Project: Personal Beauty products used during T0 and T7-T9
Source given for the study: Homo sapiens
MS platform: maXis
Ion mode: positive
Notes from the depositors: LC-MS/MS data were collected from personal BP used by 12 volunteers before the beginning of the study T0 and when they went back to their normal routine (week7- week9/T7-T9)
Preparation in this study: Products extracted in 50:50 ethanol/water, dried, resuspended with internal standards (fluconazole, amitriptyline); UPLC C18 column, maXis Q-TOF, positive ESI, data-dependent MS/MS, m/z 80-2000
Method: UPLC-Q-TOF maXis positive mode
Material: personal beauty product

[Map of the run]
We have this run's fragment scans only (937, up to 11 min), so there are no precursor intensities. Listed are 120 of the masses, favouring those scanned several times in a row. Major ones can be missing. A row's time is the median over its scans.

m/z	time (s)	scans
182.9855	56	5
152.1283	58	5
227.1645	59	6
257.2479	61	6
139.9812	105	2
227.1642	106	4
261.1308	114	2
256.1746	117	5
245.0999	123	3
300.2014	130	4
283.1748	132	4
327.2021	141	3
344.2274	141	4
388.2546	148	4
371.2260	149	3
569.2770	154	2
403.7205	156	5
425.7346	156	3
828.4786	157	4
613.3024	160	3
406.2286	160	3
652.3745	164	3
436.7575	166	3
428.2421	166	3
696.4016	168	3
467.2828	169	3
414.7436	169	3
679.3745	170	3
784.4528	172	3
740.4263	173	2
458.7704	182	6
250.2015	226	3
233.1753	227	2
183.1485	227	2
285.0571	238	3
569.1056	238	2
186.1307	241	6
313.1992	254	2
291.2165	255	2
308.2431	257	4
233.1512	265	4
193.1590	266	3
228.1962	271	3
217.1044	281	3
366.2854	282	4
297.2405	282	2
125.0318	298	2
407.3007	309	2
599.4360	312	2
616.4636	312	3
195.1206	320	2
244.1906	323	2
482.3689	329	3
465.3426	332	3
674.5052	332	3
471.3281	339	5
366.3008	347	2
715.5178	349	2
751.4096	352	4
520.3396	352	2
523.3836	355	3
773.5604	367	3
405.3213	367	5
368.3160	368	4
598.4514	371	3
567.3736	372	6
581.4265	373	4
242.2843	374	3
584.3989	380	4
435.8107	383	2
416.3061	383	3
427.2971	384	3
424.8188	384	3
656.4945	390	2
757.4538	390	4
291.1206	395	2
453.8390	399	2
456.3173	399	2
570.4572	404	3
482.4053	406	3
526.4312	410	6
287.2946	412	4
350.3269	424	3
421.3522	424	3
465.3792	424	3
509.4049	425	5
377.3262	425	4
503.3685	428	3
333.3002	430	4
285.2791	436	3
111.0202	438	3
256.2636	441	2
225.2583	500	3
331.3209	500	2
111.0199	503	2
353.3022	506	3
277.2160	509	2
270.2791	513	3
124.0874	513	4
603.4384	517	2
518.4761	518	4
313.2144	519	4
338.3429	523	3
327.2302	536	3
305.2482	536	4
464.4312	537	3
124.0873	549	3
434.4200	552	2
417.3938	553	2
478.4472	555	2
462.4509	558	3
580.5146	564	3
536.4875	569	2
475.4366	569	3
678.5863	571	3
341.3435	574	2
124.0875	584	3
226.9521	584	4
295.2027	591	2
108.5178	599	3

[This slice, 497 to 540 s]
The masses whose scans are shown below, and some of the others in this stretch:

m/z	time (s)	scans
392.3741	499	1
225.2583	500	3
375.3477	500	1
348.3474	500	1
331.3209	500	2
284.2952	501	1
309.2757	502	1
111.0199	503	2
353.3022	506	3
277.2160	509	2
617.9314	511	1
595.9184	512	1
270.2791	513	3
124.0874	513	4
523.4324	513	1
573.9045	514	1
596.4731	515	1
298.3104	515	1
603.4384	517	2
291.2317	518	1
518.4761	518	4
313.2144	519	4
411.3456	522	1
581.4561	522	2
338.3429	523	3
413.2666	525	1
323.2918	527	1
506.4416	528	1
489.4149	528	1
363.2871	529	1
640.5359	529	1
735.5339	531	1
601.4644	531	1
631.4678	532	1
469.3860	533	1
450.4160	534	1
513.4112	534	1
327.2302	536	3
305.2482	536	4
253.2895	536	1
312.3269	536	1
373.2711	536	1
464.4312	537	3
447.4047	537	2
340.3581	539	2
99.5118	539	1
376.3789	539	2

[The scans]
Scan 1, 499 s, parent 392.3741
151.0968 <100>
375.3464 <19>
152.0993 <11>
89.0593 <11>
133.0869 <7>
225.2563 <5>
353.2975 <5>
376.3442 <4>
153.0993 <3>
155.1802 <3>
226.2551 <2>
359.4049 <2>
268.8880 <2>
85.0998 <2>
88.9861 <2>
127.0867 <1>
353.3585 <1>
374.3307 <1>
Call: Ion C22H50NO4+, likely [M+NH4]+ of C22H46O4; structure open. Confidence 0.93.
Candidates for C22H46O4 [M+NH4]+, with the chance of each:
2-[2-(2-hexadecoxyethoxy)ethoxy]ethanol, CCCCCCCCCCCCCCCCOCCOCCOCCO, p=0.29
2-[2-[2-(2-hexyldecoxy)ethoxy]ethoxy]ethanol, CCCCCCCCC(CCCCCC)COCCOCCOCCO, p=0.12
none of these, p=0.59

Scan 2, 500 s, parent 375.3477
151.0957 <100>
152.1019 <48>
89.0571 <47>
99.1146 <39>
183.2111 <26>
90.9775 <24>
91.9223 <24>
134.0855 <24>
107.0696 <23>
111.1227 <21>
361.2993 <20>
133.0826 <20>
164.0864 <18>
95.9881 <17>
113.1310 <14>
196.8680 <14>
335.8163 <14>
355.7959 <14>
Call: Appears at about the same time as scan 1, and together they fit one molecule, C22H46O4, as [M+NH4]+ there and [M+H]+ here. So this ion is probably C22H47O4+.

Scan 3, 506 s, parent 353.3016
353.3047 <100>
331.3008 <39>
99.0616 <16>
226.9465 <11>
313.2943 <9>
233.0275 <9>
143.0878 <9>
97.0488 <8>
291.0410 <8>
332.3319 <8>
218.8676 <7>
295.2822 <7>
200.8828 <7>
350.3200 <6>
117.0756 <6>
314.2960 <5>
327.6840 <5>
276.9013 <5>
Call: The ion is C20H42NaO3+. Another ion of the same compound would help confirm this.

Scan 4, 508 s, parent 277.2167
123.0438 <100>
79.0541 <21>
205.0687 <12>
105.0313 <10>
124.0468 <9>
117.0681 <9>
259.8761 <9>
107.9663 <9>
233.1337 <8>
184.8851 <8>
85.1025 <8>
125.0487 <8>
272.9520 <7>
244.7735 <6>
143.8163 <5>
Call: Ion C18H29O2+, likely [M+H]+ of C18H28O2; structure open. Confidence 0.74.
Candidates for C18H28O2 [M+H]+, with the chance of each:
undecyl benzoate, CCCCCCCCCCCOC(=O)c1ccccc1, p=0.37
8-methyldecyl benzoate, CCC(C)CCCCCCCOC(=O)c1ccccc1, p=0.05
3-methyldecyl benzoate, CCCCCCCC(C)CCOC(=O)c1ccccc1, p=0.04
7-methyldecyl benzoate, CCCC(C)CCCCCCOC(=O)c1ccccc1, p=0.03
none of these, p=0.51

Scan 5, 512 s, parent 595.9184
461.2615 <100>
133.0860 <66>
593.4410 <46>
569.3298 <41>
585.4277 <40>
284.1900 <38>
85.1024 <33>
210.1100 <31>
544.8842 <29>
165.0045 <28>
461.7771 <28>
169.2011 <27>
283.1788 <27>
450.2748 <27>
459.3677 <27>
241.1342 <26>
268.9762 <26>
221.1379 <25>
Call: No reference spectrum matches. No confident formula. Fragments with one fitting formula: 85.1024 C6H13+.

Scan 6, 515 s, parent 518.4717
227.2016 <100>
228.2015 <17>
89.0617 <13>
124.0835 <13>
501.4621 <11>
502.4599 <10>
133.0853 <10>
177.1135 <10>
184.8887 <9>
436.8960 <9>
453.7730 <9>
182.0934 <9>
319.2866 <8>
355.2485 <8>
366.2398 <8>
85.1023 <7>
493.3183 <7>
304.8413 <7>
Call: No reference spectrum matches. No confident formula. Fragments with one fitting formula: 85.1023 C6H13+.

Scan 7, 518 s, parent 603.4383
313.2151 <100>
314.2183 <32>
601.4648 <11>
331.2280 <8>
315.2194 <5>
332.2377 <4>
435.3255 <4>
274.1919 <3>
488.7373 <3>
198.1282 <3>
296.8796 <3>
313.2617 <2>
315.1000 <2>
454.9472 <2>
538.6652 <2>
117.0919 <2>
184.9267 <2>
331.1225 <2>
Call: [2M+Na]+ of C19H30O2; a weak lead is alkyl (c12-15) benzoate, CCCCCCCCCCCCOC(=O)c1ccccc1 or something close to it. Another ion of the same compound would help confirm this. Confidence 0.66.

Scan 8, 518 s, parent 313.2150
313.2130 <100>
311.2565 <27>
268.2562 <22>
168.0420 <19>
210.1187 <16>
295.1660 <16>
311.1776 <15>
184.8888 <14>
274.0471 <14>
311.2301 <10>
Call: Elutes with scan 7, and the two masses fit one molecule, C19H30O2, as [2M+Na]+ there and [M+Na]+ here. The ion is then C19H30NaO2+.

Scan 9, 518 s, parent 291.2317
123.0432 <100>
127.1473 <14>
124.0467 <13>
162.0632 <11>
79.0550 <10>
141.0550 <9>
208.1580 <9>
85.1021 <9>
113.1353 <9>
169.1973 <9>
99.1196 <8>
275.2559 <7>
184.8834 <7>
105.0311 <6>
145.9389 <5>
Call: Elutes with scan 7, and the two masses fit one molecule, C19H30O2, as [2M+Na]+ there and [M+H]+ here. [M+H]+ of C19H30O2; probably alkyl (c12-15) benzoate, CCCCCCCCCCCCOC(=O)c1ccccc1 or a near isomer. Confidence 0.72.

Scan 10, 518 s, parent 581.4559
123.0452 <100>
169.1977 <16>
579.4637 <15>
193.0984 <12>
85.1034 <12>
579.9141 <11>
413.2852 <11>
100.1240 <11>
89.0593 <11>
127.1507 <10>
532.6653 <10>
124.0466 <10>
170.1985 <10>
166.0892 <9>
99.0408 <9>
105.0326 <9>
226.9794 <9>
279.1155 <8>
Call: Elutes with scan 9, and the two masses fit one molecule, C19H30O2, as [M+H]+ there and [2M+H]+ here. [2M+H]+ of C19H30O2; a weak lead is alkyl (c12-15) benzoate, CCCCCCCCCCCCOC(=O)c1ccccc1 or something close to it. Another ion of the same compound would help confirm this. Confidence 0.63.

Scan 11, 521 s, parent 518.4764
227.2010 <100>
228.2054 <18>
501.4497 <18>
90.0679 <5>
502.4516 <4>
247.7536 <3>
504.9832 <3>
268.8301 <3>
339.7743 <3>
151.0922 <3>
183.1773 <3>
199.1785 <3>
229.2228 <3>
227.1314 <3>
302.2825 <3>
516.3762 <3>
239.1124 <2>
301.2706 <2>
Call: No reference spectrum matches. Formula candidates: C30H64NO5+, score 0.42. Mass differences fit NH3 to 501.4497.

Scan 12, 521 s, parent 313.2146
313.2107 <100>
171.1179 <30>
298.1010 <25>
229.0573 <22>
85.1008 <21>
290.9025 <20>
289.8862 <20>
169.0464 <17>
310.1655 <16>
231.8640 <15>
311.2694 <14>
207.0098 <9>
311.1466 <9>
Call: Elutes with scan 9, and the two masses fit one molecule, C19H30O2, as [M+H]+ there and [M+Na]+ here. The ion is then C19H30NaO2+.

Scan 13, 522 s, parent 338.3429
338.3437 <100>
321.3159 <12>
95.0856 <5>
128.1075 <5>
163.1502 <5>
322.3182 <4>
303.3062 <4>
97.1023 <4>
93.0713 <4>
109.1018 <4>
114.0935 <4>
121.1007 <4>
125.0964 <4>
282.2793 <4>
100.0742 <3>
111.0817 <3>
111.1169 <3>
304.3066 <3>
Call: Peaks explained: 321.3159 C22H41O+, 128.1075 C7H14NO+, 95.0856 C7H11+. Tentatively the lipid FA 22:1 amide (C22H43NO, [M+H]+). Confidence 0.51.

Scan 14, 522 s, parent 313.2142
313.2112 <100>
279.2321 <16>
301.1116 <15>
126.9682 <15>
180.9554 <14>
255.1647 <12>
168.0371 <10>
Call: Comes out with scan 9, and together they fit one molecule, C19H30O2, as [M+H]+ there and [M+Na]+ here. The ion is then C19H30NaO2+.

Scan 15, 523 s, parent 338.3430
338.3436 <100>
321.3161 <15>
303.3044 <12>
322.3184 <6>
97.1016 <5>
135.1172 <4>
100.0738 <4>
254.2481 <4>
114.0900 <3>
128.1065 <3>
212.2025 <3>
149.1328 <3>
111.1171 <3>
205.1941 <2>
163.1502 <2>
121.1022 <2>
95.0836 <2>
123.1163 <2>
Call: Ion C22H44NO+, likely [M+H]+ of C22H43NO; structure open. Confidence 0.96. Class: Fatty Acyls.

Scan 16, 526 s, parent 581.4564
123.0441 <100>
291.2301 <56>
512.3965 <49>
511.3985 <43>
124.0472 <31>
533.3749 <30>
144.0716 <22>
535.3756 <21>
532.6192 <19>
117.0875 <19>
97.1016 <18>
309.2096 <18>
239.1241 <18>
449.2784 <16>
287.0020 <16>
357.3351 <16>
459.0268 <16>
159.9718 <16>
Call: Comes out with scan 9, and together they fit one molecule, C19H30O2, as [M+H]+ there and [2M+H]+ here. Going by this scan only: Possibly a dimer of the ion at 291.2301. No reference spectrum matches. No confident formula. Fragments with one fitting formula: 97.1016 C7H13+.

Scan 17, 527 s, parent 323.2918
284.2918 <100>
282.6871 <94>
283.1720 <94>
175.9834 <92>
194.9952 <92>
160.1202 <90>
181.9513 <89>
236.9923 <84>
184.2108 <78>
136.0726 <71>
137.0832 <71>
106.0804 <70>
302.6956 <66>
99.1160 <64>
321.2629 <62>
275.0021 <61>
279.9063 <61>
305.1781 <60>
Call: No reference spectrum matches. No confident formula. Fragments with one fitting formula: 99.1160 C7H15+.

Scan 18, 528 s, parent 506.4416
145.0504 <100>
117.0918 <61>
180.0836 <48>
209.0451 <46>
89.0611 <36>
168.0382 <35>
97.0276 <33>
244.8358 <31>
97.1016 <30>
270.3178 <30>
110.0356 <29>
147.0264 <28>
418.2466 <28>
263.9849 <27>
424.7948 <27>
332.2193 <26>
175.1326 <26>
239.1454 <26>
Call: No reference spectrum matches. No confident formula. Fragments with one fitting formula: 117.0918 C6H13O2+, 97.1016 C7H13+.

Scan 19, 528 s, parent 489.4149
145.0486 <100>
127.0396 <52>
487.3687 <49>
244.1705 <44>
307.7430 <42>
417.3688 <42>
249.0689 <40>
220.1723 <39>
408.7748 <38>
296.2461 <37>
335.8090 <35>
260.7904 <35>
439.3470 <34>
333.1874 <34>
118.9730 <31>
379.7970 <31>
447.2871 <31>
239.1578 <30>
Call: Fragment formulas: 417.3688 C28H49O2+, 145.0486 C6H9O4+, 127.0396 C6H7O3+. Best ion formula, uncertain: C28H57O6+. Some main peaks are unassigned, so the spectrum may be mixed.

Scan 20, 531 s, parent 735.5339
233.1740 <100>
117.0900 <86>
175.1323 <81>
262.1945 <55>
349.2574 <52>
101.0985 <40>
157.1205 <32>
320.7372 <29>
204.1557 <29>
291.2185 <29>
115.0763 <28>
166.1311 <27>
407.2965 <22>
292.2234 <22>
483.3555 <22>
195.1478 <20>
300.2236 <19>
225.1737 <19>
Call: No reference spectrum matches. No confident formula. Fragments with one fitting formula: 115.0763 C6H11O2+.

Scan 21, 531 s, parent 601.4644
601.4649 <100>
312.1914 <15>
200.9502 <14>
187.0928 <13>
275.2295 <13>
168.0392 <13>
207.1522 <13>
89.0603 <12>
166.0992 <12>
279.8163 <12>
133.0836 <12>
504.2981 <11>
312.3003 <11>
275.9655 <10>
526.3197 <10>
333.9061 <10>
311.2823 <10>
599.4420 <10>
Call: Best ion formula, uncertain: C32H66NaO8+. Another ion of the same compound would help confirm this.

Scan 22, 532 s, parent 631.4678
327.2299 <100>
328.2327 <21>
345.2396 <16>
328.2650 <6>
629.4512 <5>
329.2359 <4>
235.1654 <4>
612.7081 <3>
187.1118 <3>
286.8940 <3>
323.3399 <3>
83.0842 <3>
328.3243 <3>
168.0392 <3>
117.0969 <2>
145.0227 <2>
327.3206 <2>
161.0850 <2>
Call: Best ion formula, uncertain: C40H64NaO4+. Confidence 0.72.

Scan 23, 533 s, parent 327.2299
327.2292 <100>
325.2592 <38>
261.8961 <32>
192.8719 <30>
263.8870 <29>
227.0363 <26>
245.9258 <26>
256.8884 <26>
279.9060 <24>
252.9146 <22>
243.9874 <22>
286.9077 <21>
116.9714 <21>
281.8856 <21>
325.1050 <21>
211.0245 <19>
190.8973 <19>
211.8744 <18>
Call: Best ion formula, uncertain: C20H32NaO2+. Another ion of the same compound would help confirm this. Some main peaks are unassigned, so the spectrum may be mixed.

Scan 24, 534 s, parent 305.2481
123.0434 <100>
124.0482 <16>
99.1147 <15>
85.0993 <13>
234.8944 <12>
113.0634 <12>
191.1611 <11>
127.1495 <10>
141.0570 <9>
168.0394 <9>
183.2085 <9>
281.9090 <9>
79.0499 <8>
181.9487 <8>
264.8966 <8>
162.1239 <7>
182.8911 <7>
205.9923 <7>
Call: Ion C20H33O2+, likely [M+H]+ of C20H32O2; structure open. Confidence 0.74.
Candidates for C20H32O2 [M+H]+, with the chance of each:
11-methyldodecyl benzoate, CC(C)CCCCCCCCCCOC(=O)c1ccccc1, p=0.20
tridecyl benzoate, CCCCCCCCCCCCCOC(=O)c1ccccc1, p=0.19
[(2R)-tridecan-2-yl] benzoate, CCCCCCCCCCCC(C)OC(=O)c1ccccc1, p=0.05
none of these, p=0.56

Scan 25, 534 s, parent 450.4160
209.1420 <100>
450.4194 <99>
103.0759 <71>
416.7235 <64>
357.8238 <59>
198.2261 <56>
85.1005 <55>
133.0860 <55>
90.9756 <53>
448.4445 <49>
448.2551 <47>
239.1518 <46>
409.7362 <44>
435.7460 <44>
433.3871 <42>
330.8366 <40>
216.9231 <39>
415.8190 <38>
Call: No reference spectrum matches. No confident formula. Mass differences fit NH3 to 433.3871. Fragments with one fitting formula: 85.1005 C6H13+.

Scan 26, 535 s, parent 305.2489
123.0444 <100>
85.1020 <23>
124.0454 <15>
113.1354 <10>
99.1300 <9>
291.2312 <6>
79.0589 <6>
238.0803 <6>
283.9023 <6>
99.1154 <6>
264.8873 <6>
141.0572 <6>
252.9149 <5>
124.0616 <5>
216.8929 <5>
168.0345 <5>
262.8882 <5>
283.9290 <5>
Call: Ion C20H33O2+, likely [M+H]+ of C20H32O2; structure open. Confidence 0.80.
Candidates for C20H32O2 [M+H]+, with the chance of each:
11-methyldodecyl benzoate, CC(C)CCCCCCCCCCOC(=O)c1ccccc1, p=0.20
tridecyl benzoate, CCCCCCCCCCCCCOC(=O)c1ccccc1, p=0.15
[(2R)-tridecan-2-yl] benzoate, CCCCCCCCCCCC(C)OC(=O)c1ccccc1, p=0.09
none of these, p=0.56

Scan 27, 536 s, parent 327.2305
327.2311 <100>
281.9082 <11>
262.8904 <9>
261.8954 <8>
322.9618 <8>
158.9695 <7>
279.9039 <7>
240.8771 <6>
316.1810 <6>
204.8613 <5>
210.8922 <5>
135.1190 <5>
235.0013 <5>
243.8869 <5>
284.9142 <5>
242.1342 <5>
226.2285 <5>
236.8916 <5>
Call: Elutes with scan 24, and the two masses fit one molecule, C20H32O2, as [M+H]+ there and [M+Na]+ here. That would make the ion C20H32NaO2+.

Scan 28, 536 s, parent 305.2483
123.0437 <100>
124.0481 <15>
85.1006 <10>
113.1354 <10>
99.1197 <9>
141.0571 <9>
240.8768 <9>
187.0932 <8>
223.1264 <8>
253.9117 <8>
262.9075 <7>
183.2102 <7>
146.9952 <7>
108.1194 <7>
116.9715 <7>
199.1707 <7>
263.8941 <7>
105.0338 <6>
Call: Ion C20H33O2+, likely [M+H]+ of C20H32O2; structure open. Confidence 0.82.
Candidates for C20H32O2 [M+H]+, with the chance of each:
tridecyl benzoate, CCCCCCCCCCCCCOC(=O)c1ccccc1, p=0.20
11-methyldodecyl benzoate, CC(C)CCCCCCCCCCOC(=O)c1ccccc1, p=0.15
[(2R)-tridecan-2-yl] benzoate, CCCCCCCCCCCC(C)OC(=O)c1ccccc1, p=0.04
3-methyldodecyl benzoate, CCCCCCCCCC(C)CCOC(=O)c1ccccc1, p=0.03
(2-butyl-2-methyloctyl) benzoate, CCCCCCC(C)(CCCC)COC(=O)c1ccccc1, p=0.03
none of these, p=0.55

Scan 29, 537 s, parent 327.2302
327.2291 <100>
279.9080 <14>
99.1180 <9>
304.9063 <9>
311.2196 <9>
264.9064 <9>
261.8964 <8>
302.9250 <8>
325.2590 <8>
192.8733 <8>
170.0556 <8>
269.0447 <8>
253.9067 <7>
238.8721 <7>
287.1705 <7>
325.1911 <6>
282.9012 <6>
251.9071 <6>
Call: Comes out with scan 24, and the two masses fit one molecule, C20H32O2, as [M+H]+ there and [M+Na]+ here. The ion is then C20H32NaO2+.

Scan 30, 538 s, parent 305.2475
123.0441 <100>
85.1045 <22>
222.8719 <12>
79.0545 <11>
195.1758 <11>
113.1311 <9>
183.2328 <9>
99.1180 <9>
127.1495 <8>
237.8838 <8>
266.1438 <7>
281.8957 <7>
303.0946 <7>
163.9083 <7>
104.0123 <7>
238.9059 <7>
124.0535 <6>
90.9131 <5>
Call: Peaks explained: 195.1758 C13H23O+, 123.0441 C7H7O2+, 113.1311 C8H17+, 99.1180 C7H15+, 79.0545 C6H7+. Ion C20H33O2+, likely [M+H]+ of C20H32O2; structure open. Confidence 0.80.
Candidates for C20H32O2 [M+H]+, with the chance of each:
11-methyldodecyl benzoate, CC(C)CCCCCCCCCCOC(=O)c1ccccc1, p=0.20
tridecyl benzoate, CCCCCCCCCCCCCOC(=O)c1ccccc1, p=0.14
[(2R)-tridecan-2-yl] benzoate, CCCCCCCCCCCC(C)OC(=O)c1ccccc1, p=0.07
none of these, p=0.59

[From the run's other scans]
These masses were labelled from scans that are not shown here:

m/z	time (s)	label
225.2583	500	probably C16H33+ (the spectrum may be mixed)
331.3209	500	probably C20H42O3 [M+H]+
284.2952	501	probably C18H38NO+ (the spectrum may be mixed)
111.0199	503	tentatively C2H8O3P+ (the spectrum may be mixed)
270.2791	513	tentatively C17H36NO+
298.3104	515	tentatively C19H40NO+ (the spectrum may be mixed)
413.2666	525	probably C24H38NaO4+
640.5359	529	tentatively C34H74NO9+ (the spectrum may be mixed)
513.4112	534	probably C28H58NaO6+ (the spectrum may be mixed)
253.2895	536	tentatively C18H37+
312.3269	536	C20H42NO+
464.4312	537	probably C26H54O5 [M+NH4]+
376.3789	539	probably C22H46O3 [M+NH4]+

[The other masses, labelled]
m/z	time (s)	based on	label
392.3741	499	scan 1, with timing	probably [M+NH4]+ of the molecule that gives 375.3477 (C22H46O4)
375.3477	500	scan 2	probably C22H46O4 [M+H]+ (the spectrum may be mixed)
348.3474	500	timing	probably [M+NH4]+ of the molecule that gives 331.3209 (C20H42O3)
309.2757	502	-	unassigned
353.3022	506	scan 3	probably C20H42NaO3+
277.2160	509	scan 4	probably C18H28O2 [M+H]+
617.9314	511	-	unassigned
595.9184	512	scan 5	unassigned
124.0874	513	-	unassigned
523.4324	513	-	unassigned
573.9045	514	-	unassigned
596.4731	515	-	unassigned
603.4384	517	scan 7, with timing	probably [2M+Na]+ of the molecule that gives 291.2317 (likely alkyl (c12-15) benzoate or an isomer), usually a lab contaminant
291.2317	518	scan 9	likely alkyl (c12-15) benzoate or an isomer, C19H30O2 [M+H]+, usually a lab contaminant
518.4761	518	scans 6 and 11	unassigned
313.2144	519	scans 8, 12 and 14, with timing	probably [M+Na]+ of the molecule that gives 291.2317 (likely alkyl (c12-15) benzoate or an isomer), usually a lab contaminant
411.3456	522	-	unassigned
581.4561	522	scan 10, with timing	probably [2M+H]+ of the molecule that gives 291.2317 (likely alkyl (c12-15) benzoate or an isomer), usually a lab contaminant
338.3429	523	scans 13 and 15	tentatively FA 22:1 amide, C22H43NO [M+H]+, usually a lab contaminant
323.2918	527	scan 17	unassigned
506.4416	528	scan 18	unassigned
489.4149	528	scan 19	tentatively C28H57O6+ (the spectrum may be mixed)
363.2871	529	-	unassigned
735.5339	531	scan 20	unassigned
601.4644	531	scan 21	tentatively C32H66NaO8+
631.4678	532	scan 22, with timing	probably [2M+Na]+ of the molecule that gives 305.2482 (C20H32O2)
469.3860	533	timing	probably [M+Na]+ of the molecule that gives 464.4312 (C26H54O5)
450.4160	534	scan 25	unassigned
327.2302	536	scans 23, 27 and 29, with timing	probably [M+Na]+ of the molecule that gives 305.2482 (C20H32O2)
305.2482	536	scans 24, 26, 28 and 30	probably C20H32O2 [M+H]+
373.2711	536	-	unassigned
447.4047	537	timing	probably [M+H]+ of the molecule that gives 464.4312 (C26H54O5)
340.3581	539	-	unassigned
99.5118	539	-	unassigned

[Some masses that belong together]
- At 500 s, 2 masses probably come from one molecule, C22H46O4: 375.3477 [M+H]+ and 392.3741 [M+NH4]+.
- At 500 s, 2 masses probably come from one molecule, C20H42O3: 331.3209 [M+H]+ and 348.3474 [M+NH4]+.
- At 518 s, 4 masses probably come from one molecule, likely alkyl (c12-15) benzoate or an isomer (C19H30O2), usually a lab contaminant: 291.2317 [M+H]+, 313.2144 [M+Na]+, 581.4561 [2M+H]+ and 603.4384 [2M+Na]+.
- At 536 s, 3 masses probably come from one molecule, C20H32O2: 305.2482 [M+H]+, 327.2302 [M+Na]+ and 631.4678 [2M+Na]+.
- At 537 s, 3 masses probably come from one molecule, C26H54O5: 464.4312 [M+NH4]+, 447.4047 [M+H]+ and 469.3860 [M+Na]+.